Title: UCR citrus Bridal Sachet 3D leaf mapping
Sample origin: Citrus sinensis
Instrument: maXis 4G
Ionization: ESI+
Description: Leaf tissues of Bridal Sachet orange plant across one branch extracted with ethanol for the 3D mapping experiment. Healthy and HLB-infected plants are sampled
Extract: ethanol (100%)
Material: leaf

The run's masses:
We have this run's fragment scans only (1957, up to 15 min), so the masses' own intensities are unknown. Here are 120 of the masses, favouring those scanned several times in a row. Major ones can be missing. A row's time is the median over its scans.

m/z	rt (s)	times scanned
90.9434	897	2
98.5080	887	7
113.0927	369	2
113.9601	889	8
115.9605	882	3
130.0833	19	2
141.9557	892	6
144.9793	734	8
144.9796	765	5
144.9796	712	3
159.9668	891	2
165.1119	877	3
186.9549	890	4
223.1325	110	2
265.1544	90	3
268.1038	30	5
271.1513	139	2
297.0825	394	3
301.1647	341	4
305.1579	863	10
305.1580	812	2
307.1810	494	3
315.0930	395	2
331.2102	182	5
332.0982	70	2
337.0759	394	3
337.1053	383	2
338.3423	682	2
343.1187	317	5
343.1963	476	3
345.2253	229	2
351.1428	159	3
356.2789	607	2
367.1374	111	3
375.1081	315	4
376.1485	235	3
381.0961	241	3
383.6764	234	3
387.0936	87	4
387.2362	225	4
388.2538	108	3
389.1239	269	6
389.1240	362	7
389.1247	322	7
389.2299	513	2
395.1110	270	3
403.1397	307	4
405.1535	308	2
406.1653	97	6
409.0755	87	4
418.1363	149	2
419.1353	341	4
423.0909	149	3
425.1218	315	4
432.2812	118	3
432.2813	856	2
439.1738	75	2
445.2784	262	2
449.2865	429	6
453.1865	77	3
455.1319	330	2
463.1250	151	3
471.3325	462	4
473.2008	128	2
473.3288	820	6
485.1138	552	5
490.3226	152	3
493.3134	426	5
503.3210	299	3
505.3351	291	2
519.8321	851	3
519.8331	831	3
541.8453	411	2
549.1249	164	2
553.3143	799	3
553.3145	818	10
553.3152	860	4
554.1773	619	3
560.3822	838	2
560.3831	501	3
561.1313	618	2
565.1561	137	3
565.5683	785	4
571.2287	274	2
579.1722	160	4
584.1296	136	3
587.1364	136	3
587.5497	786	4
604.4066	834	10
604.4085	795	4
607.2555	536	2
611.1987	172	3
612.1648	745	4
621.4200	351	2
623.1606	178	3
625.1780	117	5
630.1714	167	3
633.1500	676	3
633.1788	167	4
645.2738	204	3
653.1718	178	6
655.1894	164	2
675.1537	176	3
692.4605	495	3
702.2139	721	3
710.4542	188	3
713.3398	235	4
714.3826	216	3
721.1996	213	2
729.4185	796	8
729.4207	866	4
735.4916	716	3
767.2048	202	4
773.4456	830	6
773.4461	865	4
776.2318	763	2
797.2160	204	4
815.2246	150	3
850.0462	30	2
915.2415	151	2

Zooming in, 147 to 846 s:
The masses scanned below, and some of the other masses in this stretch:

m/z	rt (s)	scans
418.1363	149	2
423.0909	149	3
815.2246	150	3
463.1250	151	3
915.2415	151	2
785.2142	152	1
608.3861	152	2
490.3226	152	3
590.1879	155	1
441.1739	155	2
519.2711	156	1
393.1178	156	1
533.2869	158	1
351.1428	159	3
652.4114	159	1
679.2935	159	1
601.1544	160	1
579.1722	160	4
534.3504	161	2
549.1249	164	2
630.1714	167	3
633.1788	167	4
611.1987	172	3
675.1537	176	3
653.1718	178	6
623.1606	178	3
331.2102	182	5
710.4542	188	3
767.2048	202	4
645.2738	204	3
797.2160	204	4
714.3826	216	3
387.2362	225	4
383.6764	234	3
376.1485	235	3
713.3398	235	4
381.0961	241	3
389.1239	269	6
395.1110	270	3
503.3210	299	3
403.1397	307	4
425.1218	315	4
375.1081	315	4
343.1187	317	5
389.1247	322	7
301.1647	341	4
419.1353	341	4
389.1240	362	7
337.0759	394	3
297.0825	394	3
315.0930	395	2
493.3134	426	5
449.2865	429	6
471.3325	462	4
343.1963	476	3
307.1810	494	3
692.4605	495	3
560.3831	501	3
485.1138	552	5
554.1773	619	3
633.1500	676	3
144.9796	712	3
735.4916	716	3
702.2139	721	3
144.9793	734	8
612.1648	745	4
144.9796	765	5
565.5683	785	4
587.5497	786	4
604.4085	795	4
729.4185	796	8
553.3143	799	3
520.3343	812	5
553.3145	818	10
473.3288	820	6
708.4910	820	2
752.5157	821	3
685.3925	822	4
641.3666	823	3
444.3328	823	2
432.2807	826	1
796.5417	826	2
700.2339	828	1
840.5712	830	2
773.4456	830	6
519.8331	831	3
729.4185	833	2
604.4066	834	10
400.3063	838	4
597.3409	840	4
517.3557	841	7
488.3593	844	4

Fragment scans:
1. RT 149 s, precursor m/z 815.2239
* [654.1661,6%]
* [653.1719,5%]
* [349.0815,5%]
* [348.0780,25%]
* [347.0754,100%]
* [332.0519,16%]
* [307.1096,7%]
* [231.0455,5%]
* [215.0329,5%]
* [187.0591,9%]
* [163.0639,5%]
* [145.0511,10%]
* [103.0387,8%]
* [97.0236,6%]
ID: Likely formula C35H42O22 ([M+H]+, ion C35H43O22+). Confidence 0.88.
Assigned peaks:
m/z 347.0754 C17H15O8+
m/z 307.1096 C23H15O+
m/z 215.0329 C12H7O4+
m/z 187.0591 C8H11O5+
m/z 103.0387 C4H7O3+
Candidates for C35H42O22 [M+H]+, with the chance of each:
16% COc1cc(-c2oc3c(OC)c(O)cc(O)c3c(=O)c2OC2OC(COC(=O)CC(C)(O)CC(=O)OC3OC(CO)C(O)C(O)C3O)C(O)C(O)C2O)ccc1O
84% none of these

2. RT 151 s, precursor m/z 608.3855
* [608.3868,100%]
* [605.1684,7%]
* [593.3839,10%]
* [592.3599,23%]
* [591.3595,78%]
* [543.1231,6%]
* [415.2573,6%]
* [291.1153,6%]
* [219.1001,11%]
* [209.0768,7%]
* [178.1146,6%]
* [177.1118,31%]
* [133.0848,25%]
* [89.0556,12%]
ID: [M+NH4]+ of C26H54O14, probably HO-PEG13-OH, OCCOCCOCCOCCOCCOCCOCCOCCOCCOCCOCCOCCOCCO. Confidence 0.80. Class: Organooxygen compounds. This scan alone may not settle the call.
Assigned peaks:
m/z 608.3868 C26H58NO14+ precursor
m/z 591.3595 C26H55O14+ (loss of NH3)
m/z 219.1001 C13H15O3+
m/z 177.1118 C8H17O4+
Candidates for C26H54O14 [M+NH4]+, with the chance of each:
80% HO-PEG13-OH, OCCOCCOCCOCCOCCOCCOCCOCCOCCOCCOCCOCCOCCO
20% none of these

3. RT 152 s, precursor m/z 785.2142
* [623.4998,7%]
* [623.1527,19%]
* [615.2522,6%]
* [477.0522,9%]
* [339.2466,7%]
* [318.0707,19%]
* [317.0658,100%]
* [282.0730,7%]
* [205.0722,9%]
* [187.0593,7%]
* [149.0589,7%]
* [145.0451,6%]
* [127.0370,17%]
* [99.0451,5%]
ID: Likely formula C34H40O21 ([M+H]+, ion C34H41O21+). Confidence 0.78.
Assigned peaks:
m/z 623.1527 C28H31O16+
m/z 317.0658 C16H13O7+
m/z 187.0593 C8H11O5+
m/z 149.0589 C9H9O2+
m/z 127.0370 C6H7O3+
m/z 99.0451 C5H7O2+

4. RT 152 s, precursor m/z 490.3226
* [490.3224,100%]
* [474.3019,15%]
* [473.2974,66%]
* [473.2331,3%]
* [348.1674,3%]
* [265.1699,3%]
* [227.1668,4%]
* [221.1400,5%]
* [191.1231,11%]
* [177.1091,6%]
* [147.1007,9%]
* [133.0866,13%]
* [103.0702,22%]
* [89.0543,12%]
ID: Tentatively COCCOCCOCCOCCOCCOCCOCCOCCOCCOCCO (C21H44O11, [M+NH4]+). This scan alone may not settle the call. Confidence 0.66.
Assigned peaks:
m/z 490.3224 C21H48NO11+ precursor
m/z 473.2974 C21H45O11+ (loss of NH3)
m/z 147.1007 C7H15O3+
Candidates for C21H44O11 [M+NH4]+, with the chance of each:
66% COCCOCCOCCOCCOCCOCCOCCOCCOCCOCCO
34% none of these

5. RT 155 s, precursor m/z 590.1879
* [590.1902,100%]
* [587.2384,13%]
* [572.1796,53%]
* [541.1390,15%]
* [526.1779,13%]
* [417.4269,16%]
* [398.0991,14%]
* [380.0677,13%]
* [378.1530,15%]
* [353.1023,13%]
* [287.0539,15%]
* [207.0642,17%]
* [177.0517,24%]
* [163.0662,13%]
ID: Mass differences fit H2O to 572.1796.

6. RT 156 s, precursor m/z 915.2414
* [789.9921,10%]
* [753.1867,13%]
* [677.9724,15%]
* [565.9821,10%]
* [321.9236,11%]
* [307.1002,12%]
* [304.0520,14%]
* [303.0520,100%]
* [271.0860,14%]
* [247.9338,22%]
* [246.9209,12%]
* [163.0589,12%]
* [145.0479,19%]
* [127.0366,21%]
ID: Likely formula C39H50O27 ([M+H-2H2O]+, ion C39H47O25+). Confidence 0.75.
Assigned peaks:
m/z 753.1867 C33H37O20+
m/z 307.1002 C12H19O9+
m/z 303.0520 C8H15O12+
m/z 163.0589 C6H11O5+
m/z 145.0479 C6H9O4+

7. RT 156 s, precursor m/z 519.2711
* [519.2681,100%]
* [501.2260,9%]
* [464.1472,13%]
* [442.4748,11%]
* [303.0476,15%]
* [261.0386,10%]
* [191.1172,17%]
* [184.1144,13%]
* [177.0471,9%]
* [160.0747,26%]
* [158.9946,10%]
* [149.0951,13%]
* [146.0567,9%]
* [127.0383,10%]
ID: Best ion formula, uncertain: C27H39N2O8+. This scan alone may not settle the call.

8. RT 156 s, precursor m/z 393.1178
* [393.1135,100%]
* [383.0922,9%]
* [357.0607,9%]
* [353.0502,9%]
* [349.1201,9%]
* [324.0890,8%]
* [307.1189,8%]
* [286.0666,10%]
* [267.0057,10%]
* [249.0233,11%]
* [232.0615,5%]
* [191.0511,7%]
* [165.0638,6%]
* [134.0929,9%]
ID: Best ion formula, uncertain: C17H22NaO9+. Another ion of the same compound would help confirm this.

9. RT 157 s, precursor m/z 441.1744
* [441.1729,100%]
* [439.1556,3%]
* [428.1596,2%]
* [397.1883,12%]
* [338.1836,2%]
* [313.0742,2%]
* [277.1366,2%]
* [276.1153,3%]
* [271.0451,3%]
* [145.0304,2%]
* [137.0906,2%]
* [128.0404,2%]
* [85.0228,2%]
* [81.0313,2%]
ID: Best ion formula, uncertain: C19H30NaO10+. This scan alone may not settle the call.

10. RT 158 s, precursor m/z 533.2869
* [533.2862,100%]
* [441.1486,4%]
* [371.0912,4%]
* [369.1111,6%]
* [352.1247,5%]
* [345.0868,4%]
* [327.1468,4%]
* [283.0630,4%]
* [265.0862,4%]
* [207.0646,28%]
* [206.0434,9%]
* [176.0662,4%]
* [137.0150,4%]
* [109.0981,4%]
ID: No annotation.

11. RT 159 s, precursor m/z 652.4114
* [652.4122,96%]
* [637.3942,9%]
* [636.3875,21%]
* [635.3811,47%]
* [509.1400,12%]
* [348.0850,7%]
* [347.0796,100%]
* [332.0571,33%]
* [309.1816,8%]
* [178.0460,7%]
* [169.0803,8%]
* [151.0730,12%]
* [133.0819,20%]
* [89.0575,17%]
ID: [M+NH4]+ of C28H58O15; probably HO-PEG14-OH, OCCOCCOCCOCCOCCOCCOCCOCCOCCOCCOCCOCCOCCOCCO or a near isomer. This scan alone may not settle the call. Confidence 0.70.
Assigned peaks:
m/z 652.4122 C28H62NO15+ precursor
m/z 635.3811 C28H59O15+ (loss of NH3)
m/z 347.0796 C10H19O13+
m/z 309.1816 C21H25O2+
Candidates for C28H58O15 [M+NH4]+, with the chance of each:
27% HO-PEG14-OH, OCCOCCOCCOCCOCCOCCOCCOCCOCCOCCOCCOCCOCCOCCO
73% none of these

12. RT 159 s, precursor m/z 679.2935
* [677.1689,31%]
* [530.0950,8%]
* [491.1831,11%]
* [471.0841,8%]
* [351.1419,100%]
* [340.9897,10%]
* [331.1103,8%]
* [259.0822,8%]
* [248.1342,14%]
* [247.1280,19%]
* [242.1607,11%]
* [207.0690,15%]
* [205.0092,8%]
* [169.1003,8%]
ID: Best ion formula, uncertain: C32H48NaO14+. Confidence 0.61.
Assigned peaks:
m/z 491.1831 C23H32NaO10+
m/z 259.0822 C11H15O7+
m/z 247.1280 C13H20NaO3+
m/z 205.0092 C8H6NaO5+
m/z 169.1003 C13H13+

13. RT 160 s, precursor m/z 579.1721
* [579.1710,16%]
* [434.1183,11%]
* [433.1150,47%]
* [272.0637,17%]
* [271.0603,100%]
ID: [M+H]+ of C27H30O14; a weak lead is Isorhoifolin, CC1OC(OCC2OC(Oc3cc(O)c4c(=O)cc(-c5ccc(O)cc5)oc4c3)C(O)C(O)C2O)C(O)C(O)C1O or something close to it. Confidence 0.68.
Assigned peaks:
m/z 579.1710 C27H31O14+ precursor
m/z 433.1150 C21H21O10+
m/z 271.0603 C15H11O5+

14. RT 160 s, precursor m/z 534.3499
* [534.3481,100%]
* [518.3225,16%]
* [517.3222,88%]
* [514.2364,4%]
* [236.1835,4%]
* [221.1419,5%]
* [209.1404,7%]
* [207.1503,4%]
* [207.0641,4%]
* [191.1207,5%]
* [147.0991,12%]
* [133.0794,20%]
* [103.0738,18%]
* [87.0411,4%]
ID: Best ion formula, uncertain: C23H52NO12+. This scan alone may not settle the call. Confidence 0.81.
Assigned peaks:
m/z 534.3481 C23H52NO12+ precursor
m/z 517.3222 C23H49O12+ (loss of NH3)
m/z 236.1835 C11H26NO4+
m/z 207.0641 C11H11O4+
m/z 103.0738 C5H11O2+
Candidates for C23H48O12 [M+NH4]+, with the chance of each:
27% COCCOCCOCCOCCOCCOCCOCCOCCOCCOCCOCCO
6% OCCOCCOCCOCCCOCCOCCOCCOCCOCCOCCOCCO (in silico)
67% none of these

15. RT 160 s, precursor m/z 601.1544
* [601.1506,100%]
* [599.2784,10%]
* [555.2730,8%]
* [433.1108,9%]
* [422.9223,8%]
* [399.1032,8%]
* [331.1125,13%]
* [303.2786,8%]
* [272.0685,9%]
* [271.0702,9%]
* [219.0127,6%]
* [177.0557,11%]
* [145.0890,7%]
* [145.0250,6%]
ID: Elutes with scan 13, and together they fit one molecule, C27H30O14, as [M+H]+ there and [M+Na]+ here. The ion is then C27H30NaO14+.
Assigned peaks:
m/z 601.1506 C27H30NaO14+ precursor
m/z 271.0702 C17H12NaO2+
m/z 219.0127 C7H7O8+
m/z 177.0557 C10H9O3+
m/z 145.0250 C7H6NaO2+

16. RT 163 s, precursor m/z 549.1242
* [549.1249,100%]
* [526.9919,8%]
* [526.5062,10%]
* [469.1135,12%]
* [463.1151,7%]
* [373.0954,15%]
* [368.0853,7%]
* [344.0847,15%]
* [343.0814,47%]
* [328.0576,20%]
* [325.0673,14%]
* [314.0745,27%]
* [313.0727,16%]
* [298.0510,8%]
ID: Best ion formula, uncertain: C25H25O14+. Confidence 0.81.
Assigned peaks:
m/z 549.1249 C25H25O14+ precursor
m/z 469.1135 C24H21O10+ (loss of CH4O4)
m/z 343.0814 C18H15O7+
m/z 325.0673 C18H13O6+
m/z 313.0727 C10H17O11+

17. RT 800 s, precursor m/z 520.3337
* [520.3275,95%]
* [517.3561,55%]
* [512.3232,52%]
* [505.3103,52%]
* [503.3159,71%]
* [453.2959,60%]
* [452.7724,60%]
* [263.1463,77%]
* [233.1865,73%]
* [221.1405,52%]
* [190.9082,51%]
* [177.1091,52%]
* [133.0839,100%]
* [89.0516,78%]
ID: Best ion formula, uncertain: C22H50NO12+. This scan alone may not settle the call. Much of the strong signal is not assigned to this ion.

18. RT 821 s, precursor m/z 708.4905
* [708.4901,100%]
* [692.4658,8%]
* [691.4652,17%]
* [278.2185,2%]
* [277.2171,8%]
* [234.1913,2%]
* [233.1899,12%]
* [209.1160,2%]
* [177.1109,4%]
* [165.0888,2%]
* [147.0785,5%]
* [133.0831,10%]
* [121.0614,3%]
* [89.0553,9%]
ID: Tentatively Octoxynol-11, CC(C)(C)CC(C)(C)c1ccc(OCCOCCOCCOCCOCCOCCOCCOCCOCCOCCOCCO)cc1 (C36H66O12, [M+NH4]+). Confidence 0.51.
Assigned peaks:
m/z 708.4901 C36H70NO12+ precursor
m/z 691.4652 C36H67O12+ (loss of NH3)
m/z 277.2171 C18H29O2+
m/z 233.1899 C16H25O+
m/z 209.1160 C12H17O3+
m/z 177.1109 C8H17O4+
m/z 165.0888 C10H13O2+
m/z 147.0785 C10H11O+
Candidates for C36H66O12 [M+NH4]+, with the chance of each:
51% Octoxynol-11, CC(C)(C)CC(C)(C)c1ccc(OCCOCCOCCOCCOCCOCCOCCOCCOCCOCCOCCO)cc1
11% CCCCCCCCc1ccc(OCCOCCOCCOCCOCCOCCOCCOCCOCCOCCOCCO)cc1
38% none of these

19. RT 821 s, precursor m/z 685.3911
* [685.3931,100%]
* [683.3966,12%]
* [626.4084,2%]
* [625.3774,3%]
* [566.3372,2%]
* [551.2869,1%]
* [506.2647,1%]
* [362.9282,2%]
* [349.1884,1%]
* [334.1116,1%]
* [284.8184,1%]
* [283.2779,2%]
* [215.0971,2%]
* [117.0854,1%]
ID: Composition C34H62KO11+; not identified further. Another ion of the same compound would help confirm this.

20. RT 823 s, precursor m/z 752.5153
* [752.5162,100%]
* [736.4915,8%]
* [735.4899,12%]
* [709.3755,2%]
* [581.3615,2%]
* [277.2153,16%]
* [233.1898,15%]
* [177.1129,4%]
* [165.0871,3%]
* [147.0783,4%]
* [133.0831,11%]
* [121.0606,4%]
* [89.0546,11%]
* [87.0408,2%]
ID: Likely formula C38H70O13 ([M+NH4]+, ion C38H74NO13+). This scan alone may not settle the call. Confidence 0.83.
Assigned peaks:
m/z 752.5162 C38H74NO13+ precursor
m/z 735.4899 C38H71O13+ (loss of NH3)
m/z 277.2153 C18H29O2+
m/z 233.1898 C16H25O+
m/z 177.1129 C8H17O4+
Candidates for C38H70O13 [M+NH4]+, with the chance of each:
42% CC(C)(C)CC(C)(C)c1ccc(OCCOCCOCCOCCOCCOCCOCCOCCOCCOCCOCCOCCO)cc1
12% CCCCCCCCc1ccc(OCCOCCOCCOCCOCCOCCOCCOCCOCCOCCOCCOCCO)cc1
46% none of these

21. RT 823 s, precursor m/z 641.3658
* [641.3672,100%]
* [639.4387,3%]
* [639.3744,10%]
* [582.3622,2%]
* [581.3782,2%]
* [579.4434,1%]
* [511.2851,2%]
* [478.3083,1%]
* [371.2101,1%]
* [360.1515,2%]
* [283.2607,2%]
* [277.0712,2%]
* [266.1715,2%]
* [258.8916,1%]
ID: Composition C32H58KO10+; not identified further. Another ion of the same compound would help confirm this.

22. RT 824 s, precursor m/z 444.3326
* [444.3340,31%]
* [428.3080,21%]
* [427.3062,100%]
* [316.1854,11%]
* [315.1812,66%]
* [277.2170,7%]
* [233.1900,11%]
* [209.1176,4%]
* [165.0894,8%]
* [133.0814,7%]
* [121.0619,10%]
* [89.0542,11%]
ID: [M+NH4]+ of C24H42O6, probably CC(C)(C)CC(C)(C)c1ccc(OCCOCCOCCOCCOCCO)cc1. Confidence 0.75. Class: Benzene and substituted derivatives.
Assigned peaks:
m/z 444.3340 C24H46NO6+ precursor
m/z 427.3062 C24H43O6+ (loss of NH3)
m/z 315.1812 C16H27O6+
m/z 233.1900 C16H25O+
m/z 209.1176 C12H17O3+
m/z 165.0894 C10H13O2+
Candidates for C24H42O6 [M+NH4]+, with the chance of each:
75% CC(C)(C)CC(C)(C)c1ccc(OCCOCCOCCOCCOCCO)cc1
5% CCCCCC(C)(C)c1ccc(OCCOCCOCCOCCOCCO)cc1
20% none of these

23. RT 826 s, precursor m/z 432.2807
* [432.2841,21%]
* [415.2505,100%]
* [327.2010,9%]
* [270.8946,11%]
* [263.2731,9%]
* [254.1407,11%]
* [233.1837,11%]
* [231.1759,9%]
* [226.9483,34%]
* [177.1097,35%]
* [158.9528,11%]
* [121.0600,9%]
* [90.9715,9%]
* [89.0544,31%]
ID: Composition C18H42NO10+; not identified further. This scan alone may not settle the call. Much of the strong signal is not assigned to this ion.

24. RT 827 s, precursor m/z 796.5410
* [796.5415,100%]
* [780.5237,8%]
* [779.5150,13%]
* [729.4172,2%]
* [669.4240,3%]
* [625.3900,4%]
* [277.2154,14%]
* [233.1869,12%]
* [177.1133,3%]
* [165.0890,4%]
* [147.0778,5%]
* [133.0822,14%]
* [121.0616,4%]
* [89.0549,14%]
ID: Best ion formula, uncertain: C40H78NO14+. Confidence 0.75.
Assigned peaks:
m/z 779.5150 C40H75O14+ (loss of NH3)
m/z 277.2154 C18H29O2+
m/z 233.1869 C16H25O+
m/z 165.0890 C10H13O2+
Candidates for C40H74O14 [M+NH4]+, with the chance of each:
14% CCCCCCCCc1ccc(OCCOCCOCCOCCOCCOCCOCCOCCOCCOCCOCCOCCOCCO)cc1
11% Triton X-100.13, CC(C)(C)CC(C)(C)c1ccc(OCCOCCOCCOCCOCCOCCOCCOCCOCCOCCOCCOCCOCCO)cc1
75% none of these

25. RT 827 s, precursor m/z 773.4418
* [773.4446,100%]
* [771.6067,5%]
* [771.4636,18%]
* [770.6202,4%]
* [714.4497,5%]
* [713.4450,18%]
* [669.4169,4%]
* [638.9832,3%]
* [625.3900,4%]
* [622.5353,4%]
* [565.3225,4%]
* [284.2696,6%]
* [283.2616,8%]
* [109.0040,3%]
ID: Best ion formula, uncertain: C41H66NaO12+. This scan alone may not settle the call. Confidence 0.72.
Assigned peaks:
m/z 773.4446 C41H66NaO12+ precursor
m/z 283.2616 C18H35O2+
Candidates for C41H66O12 [M+Na]+, with the chance of each:
14% alpha-Hederin, CC1OC(OC2C(OC3CCC4(C)C(CCC5(C)C4CC=C4C6CC(C)(C)CCC6(C(=O)O)CCC45C)C3(C)CO)OCC(O)C2O)C(O)C(O)C1O
86% none of these

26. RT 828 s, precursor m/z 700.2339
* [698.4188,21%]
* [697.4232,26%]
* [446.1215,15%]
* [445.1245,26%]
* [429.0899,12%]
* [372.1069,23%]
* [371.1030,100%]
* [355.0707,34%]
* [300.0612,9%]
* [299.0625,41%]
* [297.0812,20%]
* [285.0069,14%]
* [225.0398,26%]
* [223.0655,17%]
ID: Likely siloxane background ion. This scan alone may not settle the call. Confidence 0.93.

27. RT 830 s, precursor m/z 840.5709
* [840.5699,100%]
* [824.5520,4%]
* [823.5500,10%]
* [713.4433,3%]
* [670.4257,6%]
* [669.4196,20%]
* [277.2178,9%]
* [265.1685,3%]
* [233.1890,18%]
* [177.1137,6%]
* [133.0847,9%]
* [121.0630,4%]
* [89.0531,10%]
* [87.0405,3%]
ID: Composition C42H82NO15+; not identified further. This scan alone may not settle the call. Confidence 0.91.
Assigned peaks:
m/z 840.5699 C42H82NO15+ precursor
m/z 277.2178 C18H29O2+
m/z 233.1890 C16H25O+
m/z 121.0630 C8H9O+

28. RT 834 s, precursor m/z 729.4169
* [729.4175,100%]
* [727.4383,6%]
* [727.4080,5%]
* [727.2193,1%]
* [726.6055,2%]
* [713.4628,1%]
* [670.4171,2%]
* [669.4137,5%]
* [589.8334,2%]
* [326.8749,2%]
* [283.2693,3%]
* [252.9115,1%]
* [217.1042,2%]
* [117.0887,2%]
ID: Composition C36H66KO12+; not identified further. Another ion of the same compound would help confirm this.

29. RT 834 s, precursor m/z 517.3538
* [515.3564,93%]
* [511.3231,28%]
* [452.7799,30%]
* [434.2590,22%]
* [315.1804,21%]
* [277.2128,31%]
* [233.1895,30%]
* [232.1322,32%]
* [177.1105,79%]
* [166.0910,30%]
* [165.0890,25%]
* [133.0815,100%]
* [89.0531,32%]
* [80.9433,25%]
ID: Best ion formula, uncertain: C28H51O8+. The selected precursor is its M+2 isotope peak.

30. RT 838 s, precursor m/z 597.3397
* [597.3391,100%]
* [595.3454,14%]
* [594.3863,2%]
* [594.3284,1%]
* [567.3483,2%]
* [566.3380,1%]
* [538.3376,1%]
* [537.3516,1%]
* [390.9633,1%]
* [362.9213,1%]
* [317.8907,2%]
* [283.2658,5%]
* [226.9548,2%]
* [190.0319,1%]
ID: Composition C30H54KO9+; not identified further. Another ion of the same compound would help confirm this.

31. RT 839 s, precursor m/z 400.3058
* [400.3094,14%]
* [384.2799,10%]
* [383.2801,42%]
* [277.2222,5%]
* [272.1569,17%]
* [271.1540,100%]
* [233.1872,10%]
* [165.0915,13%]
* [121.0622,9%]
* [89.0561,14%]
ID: Composition C22H42NO5+; not identified further. This scan alone may not settle the call. Confidence 0.96.
Assigned peaks:
m/z 383.2801 C22H39O5+ (loss of NH3)
m/z 271.1540 C14H23O5+
m/z 165.0915 C10H13O2+

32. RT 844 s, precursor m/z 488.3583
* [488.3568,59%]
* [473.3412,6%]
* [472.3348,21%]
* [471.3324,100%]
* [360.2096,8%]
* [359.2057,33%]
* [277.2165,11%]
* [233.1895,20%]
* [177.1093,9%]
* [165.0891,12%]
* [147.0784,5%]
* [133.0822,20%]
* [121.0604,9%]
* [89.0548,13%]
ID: [M+NH4]+ of C26H46O7, probably CC(C)(C)CC(C)(C)c1ccc(OCCOCCOCCOCCOCCOCCO)cc1. Confidence 0.76. Class: Benzene and substituted derivatives.
Assigned peaks:
m/z 488.3568 C26H50NO7+ precursor
m/z 471.3324 C26H47O7+ (loss of NH3)
m/z 359.2057 C18H31O7+
m/z 233.1895 C16H25O+
m/z 165.0891 C10H13O2+
m/z 147.0784 C10H11O+
Candidates for C26H46O7 [M+NH4]+, with the chance of each:
76% CC(C)(C)CC(C)(C)c1ccc(OCCOCCOCCOCCOCCOCCO)cc1
24% none of these

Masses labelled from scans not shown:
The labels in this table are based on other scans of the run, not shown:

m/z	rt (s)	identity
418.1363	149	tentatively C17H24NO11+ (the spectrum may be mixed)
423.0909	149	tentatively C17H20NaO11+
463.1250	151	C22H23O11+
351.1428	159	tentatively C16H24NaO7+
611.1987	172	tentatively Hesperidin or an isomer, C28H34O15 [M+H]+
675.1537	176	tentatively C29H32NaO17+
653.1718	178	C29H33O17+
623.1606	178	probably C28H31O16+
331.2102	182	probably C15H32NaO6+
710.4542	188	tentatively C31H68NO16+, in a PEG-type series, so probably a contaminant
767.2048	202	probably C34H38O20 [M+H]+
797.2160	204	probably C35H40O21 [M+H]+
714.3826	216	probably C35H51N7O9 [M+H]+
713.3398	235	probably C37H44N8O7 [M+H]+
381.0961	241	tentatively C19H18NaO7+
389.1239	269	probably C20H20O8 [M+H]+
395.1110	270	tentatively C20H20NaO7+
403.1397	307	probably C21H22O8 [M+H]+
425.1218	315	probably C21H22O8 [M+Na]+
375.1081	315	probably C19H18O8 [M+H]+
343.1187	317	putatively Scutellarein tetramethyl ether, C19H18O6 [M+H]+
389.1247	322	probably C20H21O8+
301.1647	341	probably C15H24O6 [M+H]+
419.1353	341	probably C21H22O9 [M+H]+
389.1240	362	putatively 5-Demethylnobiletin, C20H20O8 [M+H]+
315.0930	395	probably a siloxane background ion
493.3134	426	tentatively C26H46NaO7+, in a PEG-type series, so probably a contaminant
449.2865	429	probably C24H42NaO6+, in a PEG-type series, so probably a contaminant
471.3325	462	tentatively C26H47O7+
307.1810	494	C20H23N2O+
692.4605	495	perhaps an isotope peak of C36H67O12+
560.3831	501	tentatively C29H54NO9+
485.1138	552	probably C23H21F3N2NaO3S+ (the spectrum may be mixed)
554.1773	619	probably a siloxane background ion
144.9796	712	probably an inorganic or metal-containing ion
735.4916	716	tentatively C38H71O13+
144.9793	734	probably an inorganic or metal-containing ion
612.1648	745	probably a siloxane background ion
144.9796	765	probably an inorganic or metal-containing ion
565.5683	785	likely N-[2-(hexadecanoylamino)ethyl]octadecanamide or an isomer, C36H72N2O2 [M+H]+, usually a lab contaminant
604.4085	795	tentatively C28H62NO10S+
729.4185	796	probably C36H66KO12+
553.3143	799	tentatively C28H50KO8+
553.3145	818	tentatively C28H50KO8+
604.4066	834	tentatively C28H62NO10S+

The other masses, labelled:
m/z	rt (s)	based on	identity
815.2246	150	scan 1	probably C35H42O22 [M+H]+
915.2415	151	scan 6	probably C39H50O27 [M+H-2H2O]+
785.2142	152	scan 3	probably C34H40O21 [M+H]+
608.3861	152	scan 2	likely HO-PEG13-OH, C26H54O14 [M+NH4]+, usually a lab contaminant
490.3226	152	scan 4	tentatively COCCOCCOCCOCCOCCOCCOCCOCCOCCOCCO, C21H44O11 [M+NH4]+, usually a lab contaminant
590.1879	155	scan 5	no label
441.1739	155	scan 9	tentatively C19H30NaO10+
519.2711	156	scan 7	tentatively C27H39N2O8+
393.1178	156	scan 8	tentatively C17H22NaO9+
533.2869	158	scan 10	no label
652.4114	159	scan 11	likely HO-PEG14-OH or an isomer, C28H58O15 [M+NH4]+, usually a lab contaminant
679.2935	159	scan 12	tentatively C32H48NaO14+
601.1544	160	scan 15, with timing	probably [M+Na]+ of the molecule that gives 579.1722 (tentatively Isorhoifolin or an isomer)
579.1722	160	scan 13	tentatively Isorhoifolin or an isomer, C27H30O14 [M+H]+
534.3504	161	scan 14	tentatively C23H52NO12+, in a PEG-type series, so probably a contaminant
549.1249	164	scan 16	tentatively C25H25O14+
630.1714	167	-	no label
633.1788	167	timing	probably [M+Na]+ of the molecule that gives 611.1987 (tentatively Hesperidin or an isomer)
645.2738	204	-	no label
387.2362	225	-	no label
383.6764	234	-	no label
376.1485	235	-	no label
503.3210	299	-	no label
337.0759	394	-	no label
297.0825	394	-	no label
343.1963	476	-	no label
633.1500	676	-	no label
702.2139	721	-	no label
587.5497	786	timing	probably [M+Na]+ of the molecule that gives 565.5683 (likely N-[2-(hexadecanoylamino)ethyl]octadecanamide or an isomer), usually a lab contaminant
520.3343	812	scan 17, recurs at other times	tentatively C22H50NO12+ (the spectrum may be mixed) (perhaps background, or a peak's tail)
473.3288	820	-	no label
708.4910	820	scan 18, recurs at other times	tentatively Octoxynol-11, C36H66O12 [M+NH4]+, usually a lab contaminant (perhaps background, or a peak's tail)
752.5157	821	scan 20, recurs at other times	probably C38H70O13 [M+NH4]+ (perhaps background, or a peak's tail)
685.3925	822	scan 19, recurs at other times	probably C34H62KO11+ (perhaps background, or a peak's tail)
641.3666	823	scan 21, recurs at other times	probably C32H58KO10+ (perhaps background, or a peak's tail)
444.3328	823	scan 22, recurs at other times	likely CC(C)(C)CC(C)(C)c1ccc(OCCOCCOCCOCCOCCO)cc1, C24H42O6 [M+NH4]+, usually a lab contaminant (perhaps background, or a peak's tail)
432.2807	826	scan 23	probably C18H42NO10+ (the spectrum may be mixed)
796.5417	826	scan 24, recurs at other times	tentatively C40H78NO14+ (perhaps background, or a peak's tail)
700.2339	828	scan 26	probably a siloxane background ion
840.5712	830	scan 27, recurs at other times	probably C42H82NO15+ (perhaps background, or a peak's tail)
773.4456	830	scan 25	tentatively C41H66NaO12+
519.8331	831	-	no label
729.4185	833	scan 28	probably C36H66KO12+
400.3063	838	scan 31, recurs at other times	probably C22H42NO5+ (perhaps background, or a peak's tail)
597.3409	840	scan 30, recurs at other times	probably C30H54KO9+ (perhaps background, or a peak's tail)
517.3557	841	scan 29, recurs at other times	perhaps an isotope peak of C28H51O8+ (perhaps background, or a peak's tail)
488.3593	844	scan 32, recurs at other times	likely CC(C)(C)CC(C)(C)c1ccc(OCCOCCOCCOCCOCCOCCO)cc1, C26H46O7 [M+NH4]+, usually a lab contaminant (perhaps background, or a peak's tail)

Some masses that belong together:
- At 160 s, 2 masses probably come from one molecule, tentatively Isorhoifolin or an isomer (C27H30O14): 579.1722 [M+H]+ and 601.1544 [M+Na]+.
- At 172 s, 2 masses probably come from one molecule, tentatively Hesperidin or an isomer (C28H34O15): 611.1987 [M+H]+ and 633.1788 [M+Na]+.
- At 785 s, 2 masses probably come from one molecule, likely N-[2-(hexadecanoylamino)ethyl]octadecanamide or an isomer (C36H72N2O2), usually a lab contaminant: 565.5683 [M+H]+ and 587.5497 [M+Na]+.